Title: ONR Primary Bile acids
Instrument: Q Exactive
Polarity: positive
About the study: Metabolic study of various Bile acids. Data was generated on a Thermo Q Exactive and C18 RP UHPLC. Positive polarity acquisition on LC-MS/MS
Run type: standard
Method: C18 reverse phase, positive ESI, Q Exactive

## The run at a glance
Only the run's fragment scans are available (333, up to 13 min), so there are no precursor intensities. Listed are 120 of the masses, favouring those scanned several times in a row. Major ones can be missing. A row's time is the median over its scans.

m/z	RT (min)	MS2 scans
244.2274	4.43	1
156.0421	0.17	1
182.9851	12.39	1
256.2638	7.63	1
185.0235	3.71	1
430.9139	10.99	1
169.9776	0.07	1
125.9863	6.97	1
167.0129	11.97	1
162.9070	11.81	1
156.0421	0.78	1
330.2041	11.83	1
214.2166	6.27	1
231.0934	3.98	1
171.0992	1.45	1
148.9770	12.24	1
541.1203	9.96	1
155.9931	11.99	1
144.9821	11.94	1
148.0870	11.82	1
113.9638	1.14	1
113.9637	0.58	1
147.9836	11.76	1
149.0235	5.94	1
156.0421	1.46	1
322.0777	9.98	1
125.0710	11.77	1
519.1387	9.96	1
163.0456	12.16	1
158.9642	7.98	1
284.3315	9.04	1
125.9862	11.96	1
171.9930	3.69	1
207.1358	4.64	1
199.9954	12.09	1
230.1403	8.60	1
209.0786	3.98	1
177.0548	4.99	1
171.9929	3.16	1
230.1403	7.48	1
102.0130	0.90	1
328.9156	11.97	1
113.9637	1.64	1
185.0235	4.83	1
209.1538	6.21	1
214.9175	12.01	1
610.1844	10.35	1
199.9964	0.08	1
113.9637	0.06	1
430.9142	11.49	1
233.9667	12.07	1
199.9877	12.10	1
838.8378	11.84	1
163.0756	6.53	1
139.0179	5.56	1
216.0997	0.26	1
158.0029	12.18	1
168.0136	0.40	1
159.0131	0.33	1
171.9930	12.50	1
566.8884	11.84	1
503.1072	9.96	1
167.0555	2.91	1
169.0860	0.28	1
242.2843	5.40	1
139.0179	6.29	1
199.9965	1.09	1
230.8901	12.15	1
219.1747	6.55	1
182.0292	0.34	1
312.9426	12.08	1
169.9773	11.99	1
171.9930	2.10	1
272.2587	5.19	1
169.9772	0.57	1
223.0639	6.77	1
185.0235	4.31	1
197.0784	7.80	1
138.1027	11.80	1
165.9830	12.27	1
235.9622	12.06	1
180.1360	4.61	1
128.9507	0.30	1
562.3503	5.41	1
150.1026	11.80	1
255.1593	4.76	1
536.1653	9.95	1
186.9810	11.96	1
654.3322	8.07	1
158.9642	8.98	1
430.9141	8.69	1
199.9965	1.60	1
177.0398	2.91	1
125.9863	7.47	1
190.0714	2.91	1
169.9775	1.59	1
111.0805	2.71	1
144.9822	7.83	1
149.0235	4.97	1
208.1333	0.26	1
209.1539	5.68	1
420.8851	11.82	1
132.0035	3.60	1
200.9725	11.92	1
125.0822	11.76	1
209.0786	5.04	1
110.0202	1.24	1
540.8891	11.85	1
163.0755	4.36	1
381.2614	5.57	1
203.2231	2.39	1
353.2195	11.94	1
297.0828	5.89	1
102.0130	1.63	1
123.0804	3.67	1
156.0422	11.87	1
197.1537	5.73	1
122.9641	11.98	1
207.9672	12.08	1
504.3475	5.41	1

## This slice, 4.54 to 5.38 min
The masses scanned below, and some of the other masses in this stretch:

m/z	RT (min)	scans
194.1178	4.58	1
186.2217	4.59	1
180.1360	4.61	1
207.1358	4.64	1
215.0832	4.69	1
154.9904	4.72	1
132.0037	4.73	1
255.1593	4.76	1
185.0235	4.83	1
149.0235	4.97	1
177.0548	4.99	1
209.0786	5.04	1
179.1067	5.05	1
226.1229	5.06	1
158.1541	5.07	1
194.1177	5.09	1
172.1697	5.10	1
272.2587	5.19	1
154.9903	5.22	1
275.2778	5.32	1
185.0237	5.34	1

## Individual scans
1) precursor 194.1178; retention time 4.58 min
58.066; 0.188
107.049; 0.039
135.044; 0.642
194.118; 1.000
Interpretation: [M]+ of C11H16NO2; best candidate, uncertain: (4-carboxyphenyl)methyl-trimethylazanium, C[N+](C)(C)Cc1ccc(C(=O)O)cc1. Estimated probability 0.58.
Possible structures for C11H16NO2 [M]+ (probability): 58% (4-carboxyphenyl)methyl-trimethylazanium, C[N+](C)(C)Cc1ccc(C(=O)O)cc1; 6% (3-carboxyphenyl)methyl-trimethylazanium, C[N+](C)(C)Cc1cccc(C(=O)O)c1; 36% something else
Peak formulas, by exact mass: 194.118 = C11H16NO2+ (precursor); 135.044 = C8H7O2+ loss of C3H9N; 107.049 = C7H7O+ loss of C4H9NO; 58.066 = C3H8N+

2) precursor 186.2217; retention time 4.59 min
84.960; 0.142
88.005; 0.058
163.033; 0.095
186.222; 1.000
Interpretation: Tentative composition C12H28N+.

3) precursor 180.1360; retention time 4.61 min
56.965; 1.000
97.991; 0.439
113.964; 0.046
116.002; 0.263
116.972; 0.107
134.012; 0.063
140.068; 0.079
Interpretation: The ion is C9H19NNaO+. This ion alone may not settle the call. Some main peaks are unassigned, so the spectrum may be mixed.

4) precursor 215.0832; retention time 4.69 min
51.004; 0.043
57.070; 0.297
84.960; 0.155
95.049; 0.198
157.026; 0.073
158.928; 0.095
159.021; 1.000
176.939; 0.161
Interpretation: C10H16O3P+; most likely C10H15O3P as [M+H]+. No structure assigned. Estimated probability 0.82.
Possible structures for C10H15O3P [M+H]+ (probability): 16% tert-butyl(phenoxy)phosphinic acid, CC(C)(C)P(=O)(O)Oc1ccccc1; 4% (2-tert-butylphenyl) dihydrogen phosphite, CC(C)(C)c1ccccc1OP(O)O; 80% something else
Peak formulas, by exact mass: 159.021 = C6H8O3P+ loss of C4H8; 57.070 = C4H9+

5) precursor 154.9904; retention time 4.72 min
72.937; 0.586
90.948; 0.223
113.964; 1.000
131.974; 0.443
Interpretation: Likely inorganic or metal-containing ion. Estimated probability 0.80.

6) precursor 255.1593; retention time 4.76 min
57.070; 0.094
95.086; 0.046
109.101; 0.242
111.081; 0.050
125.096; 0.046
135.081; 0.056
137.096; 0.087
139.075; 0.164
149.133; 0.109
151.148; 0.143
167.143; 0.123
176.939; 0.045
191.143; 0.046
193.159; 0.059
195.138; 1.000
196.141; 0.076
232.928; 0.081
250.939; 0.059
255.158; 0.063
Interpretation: C14H23O4+; most likely C14H22O4 as [M+H]+. No structure assigned. Estimated probability 0.90.
Peak formulas, by exact mass: 255.158 = C14H23O4+ (precursor); 195.138 = C12H19O2+ loss of C2H4O2; 193.159 = C13H21O+ loss of CH2O3; 191.143 = C13H19O+ loss of CH2O2 + H2O; 167.143 = C11H19O+ loss of C3H4O3; 151.148 = C11H19+; 149.133 = C11H17+; 139.075 = C8H11O2+; 137.096 = C9H13O+; 135.081 = C9H11O+; 125.096 = C8H13O+; 111.081 = C7H11O+; 109.101 = C8H13+; 95.086 = C7H11+; 57.070 = C4H9+

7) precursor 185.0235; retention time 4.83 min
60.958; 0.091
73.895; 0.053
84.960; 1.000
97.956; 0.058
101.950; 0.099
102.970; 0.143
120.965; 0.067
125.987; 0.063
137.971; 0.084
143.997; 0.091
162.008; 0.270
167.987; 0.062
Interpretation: Likely inorganic or metal-containing ion. Estimated probability 0.80.

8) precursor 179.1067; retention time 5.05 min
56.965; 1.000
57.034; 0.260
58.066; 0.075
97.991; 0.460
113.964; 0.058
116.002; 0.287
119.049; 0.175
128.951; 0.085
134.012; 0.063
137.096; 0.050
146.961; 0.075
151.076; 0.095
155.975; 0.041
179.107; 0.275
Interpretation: Tentative composition C11H15O2+. This scan alone may not settle the call. Some main peaks are unassigned, so the spectrum may be mixed.

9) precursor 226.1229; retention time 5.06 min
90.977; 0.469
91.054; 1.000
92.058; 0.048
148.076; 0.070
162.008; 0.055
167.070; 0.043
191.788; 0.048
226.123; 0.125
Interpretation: Tentative composition C15H16NO+. This ion alone may not settle the call. Estimated probability 0.73.
Peak formulas, by exact mass: 226.123 = C15H16NO+ (precursor); 148.076 = C9H10NO+ loss of C6H6; 91.054 = C7H7+

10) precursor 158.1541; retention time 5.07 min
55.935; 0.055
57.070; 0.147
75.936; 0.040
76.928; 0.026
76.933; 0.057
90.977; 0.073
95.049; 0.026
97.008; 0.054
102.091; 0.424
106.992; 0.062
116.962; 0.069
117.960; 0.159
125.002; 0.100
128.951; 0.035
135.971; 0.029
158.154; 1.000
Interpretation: C9H20NO+; most likely C9H19NO as [M+H]+. No structure assigned.

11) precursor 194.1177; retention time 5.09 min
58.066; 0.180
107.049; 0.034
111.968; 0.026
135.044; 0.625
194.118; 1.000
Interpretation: [M]+ of C11H16NO2; best candidate, uncertain: (4-carboxyphenyl)methyl-trimethylazanium, C[N+](C)(C)Cc1ccc(C(=O)O)cc1. Estimated probability 0.58.
Possible structures for C11H16NO2 [M]+ (probability): 58% (4-carboxyphenyl)methyl-trimethylazanium, C[N+](C)(C)Cc1ccc(C(=O)O)cc1; 6% (3-carboxyphenyl)methyl-trimethylazanium, C[N+](C)(C)Cc1cccc(C(=O)O)c1; 36% something else
Peak formulas, by exact mass: 194.118 = C11H16NO2+ (precursor); 135.044 = C8H7O2+ loss of C3H9N; 107.049 = C7H7O+ loss of C4H9NO; 58.066 = C3H8N+

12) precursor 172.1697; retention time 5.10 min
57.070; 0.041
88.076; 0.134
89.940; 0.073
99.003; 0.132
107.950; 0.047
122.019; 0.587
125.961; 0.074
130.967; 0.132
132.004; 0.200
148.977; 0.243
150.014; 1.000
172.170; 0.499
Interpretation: C10H22NO+; most likely C10H21NO as [M+H]+. No structure assigned. Some main peaks are unassigned, so the spectrum may be mixed.

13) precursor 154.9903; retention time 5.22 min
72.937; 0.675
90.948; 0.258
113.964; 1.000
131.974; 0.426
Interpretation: Likely inorganic or metal-containing ion. Estimated probability 0.80.

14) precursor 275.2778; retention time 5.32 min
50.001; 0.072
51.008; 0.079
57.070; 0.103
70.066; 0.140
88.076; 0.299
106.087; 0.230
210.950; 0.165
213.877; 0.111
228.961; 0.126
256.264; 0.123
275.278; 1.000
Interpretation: Formula: undetermined. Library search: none.

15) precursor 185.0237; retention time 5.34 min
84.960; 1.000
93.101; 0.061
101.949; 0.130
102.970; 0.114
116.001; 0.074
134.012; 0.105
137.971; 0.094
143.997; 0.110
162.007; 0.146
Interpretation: Likely inorganic or metal-containing ion. Estimated probability 0.80.

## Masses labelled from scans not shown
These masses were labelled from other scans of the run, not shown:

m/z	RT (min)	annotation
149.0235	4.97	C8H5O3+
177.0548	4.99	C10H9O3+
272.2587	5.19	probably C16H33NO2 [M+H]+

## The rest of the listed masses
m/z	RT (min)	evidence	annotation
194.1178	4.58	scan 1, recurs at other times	tentatively (4-carboxyphenyl)methyl-trimethylazanium, C11H16NO2 [M]+, usually a lab contaminant (perhaps background, or a peak's tail)
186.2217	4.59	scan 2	tentatively C12H28N+
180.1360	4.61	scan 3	probably C9H19NNaO+ (the spectrum may be mixed)
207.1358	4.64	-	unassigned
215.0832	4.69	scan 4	probably C10H15O3P [M+H]+
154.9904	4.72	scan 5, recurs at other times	probably an inorganic or metal-containing ion (perhaps background, or a peak's tail)
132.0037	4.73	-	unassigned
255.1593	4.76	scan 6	probably C14H22O4 [M+H]+
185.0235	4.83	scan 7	probably an inorganic or metal-containing ion
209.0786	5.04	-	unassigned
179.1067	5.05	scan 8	tentatively C11H15O2+ (the spectrum may be mixed)
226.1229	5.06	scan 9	tentatively C15H16NO+
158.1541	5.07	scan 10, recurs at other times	probably C9H19NO [M+H]+ (perhaps background, or a peak's tail)
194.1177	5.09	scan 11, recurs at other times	tentatively (4-carboxyphenyl)methyl-trimethylazanium, C11H16NO2 [M]+, usually a lab contaminant (perhaps background, or a peak's tail)
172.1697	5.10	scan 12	probably C10H21NO [M+H]+ (the spectrum may be mixed)
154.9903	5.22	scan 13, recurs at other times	probably an inorganic or metal-containing ion (perhaps background, or a peak's tail)
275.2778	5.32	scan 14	unassigned
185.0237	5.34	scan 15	probably an inorganic or metal-containing ion